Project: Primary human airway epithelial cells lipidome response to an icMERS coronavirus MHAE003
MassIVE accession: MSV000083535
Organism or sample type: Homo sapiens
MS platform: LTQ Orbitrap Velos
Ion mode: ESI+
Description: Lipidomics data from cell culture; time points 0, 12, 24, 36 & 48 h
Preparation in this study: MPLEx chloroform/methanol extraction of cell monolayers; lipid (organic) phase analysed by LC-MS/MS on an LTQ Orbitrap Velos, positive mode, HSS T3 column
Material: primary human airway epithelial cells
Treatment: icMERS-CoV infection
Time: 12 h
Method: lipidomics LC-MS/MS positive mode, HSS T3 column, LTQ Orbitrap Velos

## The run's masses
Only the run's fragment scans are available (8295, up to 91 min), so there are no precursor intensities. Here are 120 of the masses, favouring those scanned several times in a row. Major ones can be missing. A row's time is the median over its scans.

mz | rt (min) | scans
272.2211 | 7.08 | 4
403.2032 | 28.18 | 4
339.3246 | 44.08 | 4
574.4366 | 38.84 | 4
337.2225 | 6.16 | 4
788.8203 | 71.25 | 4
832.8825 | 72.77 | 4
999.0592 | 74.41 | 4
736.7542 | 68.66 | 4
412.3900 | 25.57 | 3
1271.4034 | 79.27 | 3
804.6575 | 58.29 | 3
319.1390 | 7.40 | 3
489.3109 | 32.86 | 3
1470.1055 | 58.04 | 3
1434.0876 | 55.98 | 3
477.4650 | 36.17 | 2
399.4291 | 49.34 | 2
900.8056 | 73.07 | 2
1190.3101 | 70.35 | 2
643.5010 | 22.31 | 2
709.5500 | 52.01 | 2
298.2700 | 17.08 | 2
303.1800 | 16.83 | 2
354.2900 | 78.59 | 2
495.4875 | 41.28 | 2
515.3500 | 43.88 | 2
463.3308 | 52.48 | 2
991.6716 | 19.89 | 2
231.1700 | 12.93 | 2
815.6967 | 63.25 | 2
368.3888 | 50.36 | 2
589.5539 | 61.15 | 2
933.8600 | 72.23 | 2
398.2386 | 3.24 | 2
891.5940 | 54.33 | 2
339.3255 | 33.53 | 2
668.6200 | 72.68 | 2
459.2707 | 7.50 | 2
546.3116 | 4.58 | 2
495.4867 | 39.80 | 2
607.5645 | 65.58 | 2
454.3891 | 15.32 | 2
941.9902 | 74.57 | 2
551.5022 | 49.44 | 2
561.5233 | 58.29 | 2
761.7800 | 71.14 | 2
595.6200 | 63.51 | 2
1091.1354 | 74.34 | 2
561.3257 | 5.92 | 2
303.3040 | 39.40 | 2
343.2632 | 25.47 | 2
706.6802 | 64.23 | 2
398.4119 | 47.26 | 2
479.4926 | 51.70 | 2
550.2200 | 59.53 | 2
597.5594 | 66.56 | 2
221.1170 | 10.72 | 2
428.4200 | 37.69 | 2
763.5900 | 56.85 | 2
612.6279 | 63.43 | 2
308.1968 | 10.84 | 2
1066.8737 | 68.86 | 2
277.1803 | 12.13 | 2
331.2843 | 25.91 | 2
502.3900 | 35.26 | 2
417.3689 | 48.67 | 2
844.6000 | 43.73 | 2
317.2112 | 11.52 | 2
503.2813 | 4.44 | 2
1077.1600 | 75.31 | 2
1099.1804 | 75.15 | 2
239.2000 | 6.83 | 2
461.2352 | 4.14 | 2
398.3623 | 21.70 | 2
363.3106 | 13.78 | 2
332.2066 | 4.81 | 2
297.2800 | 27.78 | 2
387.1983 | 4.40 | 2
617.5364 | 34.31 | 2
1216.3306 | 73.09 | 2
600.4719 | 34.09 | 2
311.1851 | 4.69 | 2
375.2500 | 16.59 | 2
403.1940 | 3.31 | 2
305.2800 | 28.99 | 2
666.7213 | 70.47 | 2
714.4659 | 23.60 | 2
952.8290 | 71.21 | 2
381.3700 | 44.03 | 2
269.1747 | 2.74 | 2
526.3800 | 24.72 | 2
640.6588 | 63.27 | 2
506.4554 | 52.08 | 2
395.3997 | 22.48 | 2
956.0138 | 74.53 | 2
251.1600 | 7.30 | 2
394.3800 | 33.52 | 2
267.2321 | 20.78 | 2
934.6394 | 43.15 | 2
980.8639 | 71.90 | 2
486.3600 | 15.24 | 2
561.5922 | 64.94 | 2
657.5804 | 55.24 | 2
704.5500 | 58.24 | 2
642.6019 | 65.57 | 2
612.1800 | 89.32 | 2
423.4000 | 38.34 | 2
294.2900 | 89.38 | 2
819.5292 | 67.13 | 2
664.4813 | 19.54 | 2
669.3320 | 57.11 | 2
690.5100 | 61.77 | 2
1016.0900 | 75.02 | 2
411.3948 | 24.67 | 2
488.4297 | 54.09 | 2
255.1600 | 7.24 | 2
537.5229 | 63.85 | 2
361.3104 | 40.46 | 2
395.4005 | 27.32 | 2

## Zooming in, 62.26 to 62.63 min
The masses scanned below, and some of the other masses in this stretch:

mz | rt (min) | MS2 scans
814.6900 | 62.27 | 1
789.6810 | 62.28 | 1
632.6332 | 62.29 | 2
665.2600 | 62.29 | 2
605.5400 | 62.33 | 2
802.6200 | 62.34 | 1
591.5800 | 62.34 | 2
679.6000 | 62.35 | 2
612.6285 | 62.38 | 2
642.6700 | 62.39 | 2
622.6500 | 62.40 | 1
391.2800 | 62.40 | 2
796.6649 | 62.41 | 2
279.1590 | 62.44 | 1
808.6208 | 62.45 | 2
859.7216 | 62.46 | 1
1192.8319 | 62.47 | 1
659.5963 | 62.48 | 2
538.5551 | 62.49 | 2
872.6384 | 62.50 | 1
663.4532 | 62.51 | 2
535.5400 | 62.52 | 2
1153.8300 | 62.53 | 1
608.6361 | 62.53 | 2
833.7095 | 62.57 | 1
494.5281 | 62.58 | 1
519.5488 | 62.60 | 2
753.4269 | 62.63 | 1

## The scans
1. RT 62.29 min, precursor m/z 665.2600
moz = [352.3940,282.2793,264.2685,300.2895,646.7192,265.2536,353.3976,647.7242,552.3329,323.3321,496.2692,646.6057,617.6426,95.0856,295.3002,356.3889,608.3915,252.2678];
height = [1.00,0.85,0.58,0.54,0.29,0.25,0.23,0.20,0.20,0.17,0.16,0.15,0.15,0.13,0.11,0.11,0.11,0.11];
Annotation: Small ions: 95.0856 C7H11+. No confident formula. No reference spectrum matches.

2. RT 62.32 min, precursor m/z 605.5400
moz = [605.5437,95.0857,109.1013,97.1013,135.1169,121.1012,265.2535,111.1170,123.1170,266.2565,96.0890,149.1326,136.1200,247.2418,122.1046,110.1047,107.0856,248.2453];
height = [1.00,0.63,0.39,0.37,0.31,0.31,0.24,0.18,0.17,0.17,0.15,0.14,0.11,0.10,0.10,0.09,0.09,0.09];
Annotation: Ion formula probably C39H71O4+. What was isolated is the M+2 isotope of that ion.

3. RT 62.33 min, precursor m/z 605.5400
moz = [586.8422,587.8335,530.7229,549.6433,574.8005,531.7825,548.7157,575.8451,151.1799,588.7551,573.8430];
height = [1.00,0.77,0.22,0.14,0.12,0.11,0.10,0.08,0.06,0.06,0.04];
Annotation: Likely inorganic or metal-containing ion.

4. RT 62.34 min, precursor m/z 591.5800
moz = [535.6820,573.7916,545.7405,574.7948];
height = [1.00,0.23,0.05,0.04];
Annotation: Likely inorganic or metal-containing ion.

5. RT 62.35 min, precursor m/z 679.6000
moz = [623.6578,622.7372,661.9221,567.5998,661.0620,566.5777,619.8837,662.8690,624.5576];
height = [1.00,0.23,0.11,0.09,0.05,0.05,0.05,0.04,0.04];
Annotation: Likely inorganic or metal-containing ion.

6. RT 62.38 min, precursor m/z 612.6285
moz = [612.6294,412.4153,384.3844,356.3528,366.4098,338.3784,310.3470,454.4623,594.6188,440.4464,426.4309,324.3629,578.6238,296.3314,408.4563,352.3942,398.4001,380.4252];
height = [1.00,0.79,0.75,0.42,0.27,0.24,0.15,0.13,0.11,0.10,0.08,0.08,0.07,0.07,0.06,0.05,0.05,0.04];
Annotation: Ion formula probably C39H82NO3+.
Annotated peaks: 612.6294 C39H82NO3+ precursor; 594.6188 C39H80NO2+ (loss of H2O); 454.4623 C29H60NO2+ (loss of C10H22O); 440.4464 C28H58NO2+ (loss of C11H24O); 426.4309 C27H56NO2+ (loss of C12H26O); 412.4153 C26H54NO2+; 408.4563 C28H58N+; 398.4001 C25H52NO2+; 384.3844 C24H50NO2+; 380.4252 C26H54N+; 366.4098 C25H52N+; 356.3528 C22H46NO2+; 352.3942 C24H50N+; 338.3784 C23H48N+; 324.3629 C22H46N+; 310.3470 C21H44N+; 296.3314 C20H42N+

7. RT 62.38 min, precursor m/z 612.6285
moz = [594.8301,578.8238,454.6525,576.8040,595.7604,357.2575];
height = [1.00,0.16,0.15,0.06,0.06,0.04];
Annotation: Likely inorganic or metal-containing ion.

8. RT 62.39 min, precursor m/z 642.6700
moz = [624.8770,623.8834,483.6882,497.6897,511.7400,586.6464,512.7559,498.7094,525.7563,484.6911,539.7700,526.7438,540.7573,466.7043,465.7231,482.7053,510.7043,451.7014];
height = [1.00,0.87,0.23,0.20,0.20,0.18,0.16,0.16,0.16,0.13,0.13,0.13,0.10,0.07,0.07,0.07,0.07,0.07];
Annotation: Likely inorganic or metal-containing ion.

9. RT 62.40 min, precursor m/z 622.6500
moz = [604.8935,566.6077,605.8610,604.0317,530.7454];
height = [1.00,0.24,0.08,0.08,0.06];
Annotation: Likely inorganic or metal-containing ion.

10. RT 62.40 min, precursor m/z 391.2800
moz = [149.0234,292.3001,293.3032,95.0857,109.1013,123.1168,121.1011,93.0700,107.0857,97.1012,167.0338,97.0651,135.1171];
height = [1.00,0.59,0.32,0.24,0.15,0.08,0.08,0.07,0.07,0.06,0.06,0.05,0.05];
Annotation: Mass differences fit H3PO4 to 293.3032. Small ions: 123.1168 C9H15+, 121.1011 C9H13+, 109.1013 C8H13+, 107.0857 C8H11+, 97.1012 C7H13+, 95.0857 C7H11+, 93.0700 C7H9+. No confident formula. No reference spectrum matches.

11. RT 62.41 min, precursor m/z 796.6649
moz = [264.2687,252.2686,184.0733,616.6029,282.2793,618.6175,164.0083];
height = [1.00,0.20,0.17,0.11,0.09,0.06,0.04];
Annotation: Level 3: HexCer 18:1;O2/23:1 | C47H89NO8 | [M+H]+.
Annotated peaks: 618.6175 C41H80NO2+ (loss of C6H10O6); 616.6029 C41H78NO2+ (loss of C6H12O6); 282.2793 C18H36NO+; 264.2687 C18H34N+; 252.2686 C17H34N+

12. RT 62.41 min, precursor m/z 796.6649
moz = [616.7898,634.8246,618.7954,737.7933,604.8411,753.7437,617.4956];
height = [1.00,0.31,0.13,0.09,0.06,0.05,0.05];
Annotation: Composition C47H90NO8+; not identified further. This scan alone may not settle the call. Much of the strong signal is not assigned to this ion.

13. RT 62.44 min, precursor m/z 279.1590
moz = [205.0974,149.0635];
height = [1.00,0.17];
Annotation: Ion formula probably C16H23O4+. This scan alone may not settle the call. Much of the strong signal is not assigned to this ion.

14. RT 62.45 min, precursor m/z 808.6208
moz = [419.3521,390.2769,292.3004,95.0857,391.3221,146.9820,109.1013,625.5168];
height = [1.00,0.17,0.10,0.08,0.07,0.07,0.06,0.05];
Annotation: Ion formula probably C47H87NO7P+. Likely class: Glycerophospholipids.
Annotated peaks: 419.3521 C27H47O3+; 391.3221 C25H43O3+; 292.3004 C20H38N+; 109.1013 C8H13+; 95.0857 C7H11+

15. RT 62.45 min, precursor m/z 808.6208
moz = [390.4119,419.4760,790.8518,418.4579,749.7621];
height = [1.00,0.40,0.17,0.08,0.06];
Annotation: Ion formula probably C47H87NO7P+. Likely class: Glycerophospholipids. This scan alone may not settle the call.
Annotated peaks: 390.4119 C27H52N+

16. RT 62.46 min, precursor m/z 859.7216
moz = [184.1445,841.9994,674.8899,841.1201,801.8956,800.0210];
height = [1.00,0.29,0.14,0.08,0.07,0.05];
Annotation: Ion formula probably C49H100N2O7P+. This scan alone may not settle the call.

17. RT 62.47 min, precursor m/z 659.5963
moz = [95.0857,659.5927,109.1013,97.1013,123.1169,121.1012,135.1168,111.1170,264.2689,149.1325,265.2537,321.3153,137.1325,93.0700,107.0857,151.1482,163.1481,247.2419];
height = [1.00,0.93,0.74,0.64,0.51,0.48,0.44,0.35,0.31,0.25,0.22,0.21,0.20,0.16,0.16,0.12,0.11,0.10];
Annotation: Candidate ion formulas, none certain: C43H79O4+ 0.64. If right, neutral C43H78O4, [M+H]+. If C43H79O4+: peaks explained: 321.3153 C22H41O+, 265.2537 C18H33O+, 247.2419 C18H31+, 163.1481 C12H19+, 151.1482 C11H19+, 149.1325 C11H17+, 137.1325 C10H17+, 135.1168 C10H15+, 123.1169 C9H15+, 121.1012 C9H13+, 111.1170 C8H15+, 109.1013 C8H13+, 107.0857 C8H11+, 97.1013 C7H13+, 95.0857 C7H11+, 93.0700 C7H9+. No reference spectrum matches.

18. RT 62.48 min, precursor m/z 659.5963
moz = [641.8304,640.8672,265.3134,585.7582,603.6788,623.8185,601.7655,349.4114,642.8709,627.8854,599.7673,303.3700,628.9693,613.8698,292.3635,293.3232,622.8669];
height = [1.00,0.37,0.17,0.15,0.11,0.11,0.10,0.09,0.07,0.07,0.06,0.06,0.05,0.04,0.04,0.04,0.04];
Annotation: Likely inorganic or metal-containing ion.

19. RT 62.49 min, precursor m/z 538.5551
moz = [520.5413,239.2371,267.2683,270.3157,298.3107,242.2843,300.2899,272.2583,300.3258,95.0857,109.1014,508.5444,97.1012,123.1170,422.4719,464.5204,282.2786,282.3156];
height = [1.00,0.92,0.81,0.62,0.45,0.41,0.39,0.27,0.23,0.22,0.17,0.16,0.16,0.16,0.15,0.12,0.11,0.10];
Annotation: Likely formula C35H71NO2 ([M+H]+, ion C35H72NO2+).
Chance of each structure for C35H71NO2 [M+H]+: 2-(heptadecylamino)octadec-4-ene-1,3-diol, CCCCCCCCCCCCCC=CC(O)C(CO)NCCCCCCCCCCCCCCCCC: 0.10; something else: 0.90
Annotated peaks: 508.5444 C34H70NO+ (loss of CH2O); 464.5204 C32H66N+ (loss of C3H6O2); 422.4719 C29H60N+ (loss of C6H12O2); 300.3258 C19H42NO+; 300.2899 C18H38NO2+; 298.3107 C19H40NO+; 282.3156 C19H40N+; 282.2786 C18H36NO+; 272.2583 C16H34NO2+; 270.3157 C18H40N+; 267.2683 C18H35O+; 242.2843 C16H36N+; 239.2371 C16H31O+; 123.1170 C9H15+; 109.1014 C8H13+; 97.1012 C7H13+; 95.0857 C7H11+

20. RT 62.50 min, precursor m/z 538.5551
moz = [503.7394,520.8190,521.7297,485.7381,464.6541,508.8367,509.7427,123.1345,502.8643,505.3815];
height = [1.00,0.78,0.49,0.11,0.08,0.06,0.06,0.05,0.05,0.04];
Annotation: Likely inorganic or metal-containing ion.

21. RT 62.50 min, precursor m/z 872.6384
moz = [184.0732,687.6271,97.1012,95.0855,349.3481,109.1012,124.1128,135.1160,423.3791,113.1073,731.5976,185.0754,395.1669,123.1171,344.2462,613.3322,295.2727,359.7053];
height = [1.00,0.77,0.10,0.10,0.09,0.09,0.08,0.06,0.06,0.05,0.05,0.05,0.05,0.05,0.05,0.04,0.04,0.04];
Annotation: Lipid: PS 42:2 (C48H90NO10P, [M+H]+).
Annotated peaks: 731.5976 C42H84O7P+ (loss of C6H7NO3); 687.6271 C45H83O4+ (loss of C3H8NO6P); 349.3481 C24H45O+; 135.1160 C10H15+; 124.1128 C8H14N+; 123.1171 C9H15+; 109.1012 C8H13+; 97.1012 C7H13+; 95.0855 C7H11+

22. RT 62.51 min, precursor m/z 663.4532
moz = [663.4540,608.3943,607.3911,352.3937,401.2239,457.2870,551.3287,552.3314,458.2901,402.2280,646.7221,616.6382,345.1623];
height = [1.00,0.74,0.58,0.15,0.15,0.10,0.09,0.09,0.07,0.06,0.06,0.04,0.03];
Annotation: Composition C42H64O4P+; not identified further. This scan alone may not settle the call.

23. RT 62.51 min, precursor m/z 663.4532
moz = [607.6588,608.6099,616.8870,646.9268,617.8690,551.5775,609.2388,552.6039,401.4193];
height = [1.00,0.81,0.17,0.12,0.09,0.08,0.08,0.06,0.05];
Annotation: Composition C42H64O4P+; not identified further. This scan alone may not settle the call. Much of the strong signal is not assigned to this ion.

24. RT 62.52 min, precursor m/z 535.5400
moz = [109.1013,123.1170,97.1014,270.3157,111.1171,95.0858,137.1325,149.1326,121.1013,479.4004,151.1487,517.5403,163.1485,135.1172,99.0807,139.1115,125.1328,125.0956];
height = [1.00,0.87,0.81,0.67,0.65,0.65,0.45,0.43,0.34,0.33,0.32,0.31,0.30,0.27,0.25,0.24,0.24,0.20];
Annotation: Small ions: 163.1485 C12H19+, 151.1487 C11H19+, 149.1326 C11H17+, 137.1325 C10H17+, 135.1172 C10H15+, 125.1328 C9H17+, 123.1170 C9H15+, 121.1013 C9H13+, 111.1171 C8H15+, 109.1013 C8H13+, 97.1014 C7H13+, 95.0858 C7H11+. No confident formula. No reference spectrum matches.

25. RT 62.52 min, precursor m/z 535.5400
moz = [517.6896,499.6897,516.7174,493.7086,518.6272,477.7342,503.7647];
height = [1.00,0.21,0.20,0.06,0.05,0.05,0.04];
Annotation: Likely inorganic or metal-containing ion.

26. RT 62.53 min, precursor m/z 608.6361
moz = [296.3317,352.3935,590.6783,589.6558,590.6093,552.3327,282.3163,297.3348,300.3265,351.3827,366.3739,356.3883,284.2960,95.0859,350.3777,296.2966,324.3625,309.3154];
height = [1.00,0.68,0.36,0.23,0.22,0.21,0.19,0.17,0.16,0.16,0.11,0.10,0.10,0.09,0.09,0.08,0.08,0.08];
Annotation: Small ions: 95.0859 C7H11+. No confident formula. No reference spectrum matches.

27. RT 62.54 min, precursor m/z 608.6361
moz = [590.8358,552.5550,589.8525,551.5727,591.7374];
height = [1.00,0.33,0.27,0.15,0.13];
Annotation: Likely inorganic or metal-containing ion.

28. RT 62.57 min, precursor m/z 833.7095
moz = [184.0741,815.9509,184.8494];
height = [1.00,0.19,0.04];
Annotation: Composition C47H98N2O7P+; not identified further.
Annotated peaks: 184.0741 C5H15NO4P+

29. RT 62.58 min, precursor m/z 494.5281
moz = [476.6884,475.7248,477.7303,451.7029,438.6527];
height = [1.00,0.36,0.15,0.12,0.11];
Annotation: Likely inorganic or metal-containing ion.

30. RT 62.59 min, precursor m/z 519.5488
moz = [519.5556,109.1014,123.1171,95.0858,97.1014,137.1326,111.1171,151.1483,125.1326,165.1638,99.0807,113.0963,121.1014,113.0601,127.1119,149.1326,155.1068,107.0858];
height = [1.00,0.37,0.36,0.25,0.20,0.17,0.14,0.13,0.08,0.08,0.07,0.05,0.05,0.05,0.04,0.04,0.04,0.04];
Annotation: Candidate ion formulas, none certain: C36H71O+ 0.61. If right, neutral C36H70O, [M+H]+. If C36H71O+: assigned product ions: 165.1638 C12H21+, 151.1483 C11H19+, 149.1326 C11H17+, 137.1326 C10H17+, 127.1119 C8H15O+, 125.1326 C9H17+, 123.1171 C9H15+, 121.1014 C9H13+, 113.0963 C7H13O+, 111.1171 C8H15+, 109.1014 C8H13+, 107.0858 C8H11+, 99.0807 C6H11O+, 97.1014 C7H13+, 95.0858 C7H11+. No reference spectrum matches.

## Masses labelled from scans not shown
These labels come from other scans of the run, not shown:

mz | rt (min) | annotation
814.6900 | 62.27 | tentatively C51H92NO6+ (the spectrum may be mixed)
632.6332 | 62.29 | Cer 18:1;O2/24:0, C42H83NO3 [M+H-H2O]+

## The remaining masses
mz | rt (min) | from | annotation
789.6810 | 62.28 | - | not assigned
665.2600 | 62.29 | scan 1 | not assigned
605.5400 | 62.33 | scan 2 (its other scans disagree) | perhaps an isotope peak of C39H71O4+
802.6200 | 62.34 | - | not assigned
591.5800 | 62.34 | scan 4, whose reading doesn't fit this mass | not assigned
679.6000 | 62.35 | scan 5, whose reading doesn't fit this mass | not assigned
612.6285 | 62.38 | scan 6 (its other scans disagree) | tentatively C39H82NO3+
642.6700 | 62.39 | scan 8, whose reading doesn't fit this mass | not assigned
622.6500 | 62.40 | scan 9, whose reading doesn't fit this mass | not assigned
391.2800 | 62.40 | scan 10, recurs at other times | not assigned (perhaps background, or a peak's tail)
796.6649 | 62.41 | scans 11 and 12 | HexCer 18:1;O2/23:1, C47H89NO8 [M+H]+
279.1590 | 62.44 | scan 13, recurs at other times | tentatively C16H23O4+ (the spectrum may be mixed) (perhaps background, or a peak's tail)
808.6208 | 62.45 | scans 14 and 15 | tentatively C47H87NO7P+
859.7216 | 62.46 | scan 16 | tentatively C49H100N2O7P+
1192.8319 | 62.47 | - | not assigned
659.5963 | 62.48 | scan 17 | not assigned
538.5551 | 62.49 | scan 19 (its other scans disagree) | probably C35H71NO2 [M+H]+
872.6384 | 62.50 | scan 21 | PS 42:2, C48H90NO10P [M+H]+
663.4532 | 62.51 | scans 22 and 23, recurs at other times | probably C42H64O4P+ (perhaps background, or a peak's tail)
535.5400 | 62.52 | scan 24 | not assigned
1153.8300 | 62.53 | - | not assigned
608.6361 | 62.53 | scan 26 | not assigned
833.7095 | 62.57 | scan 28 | C47H98N2O7P+
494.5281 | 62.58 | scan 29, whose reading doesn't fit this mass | not assigned
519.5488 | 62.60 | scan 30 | not assigned
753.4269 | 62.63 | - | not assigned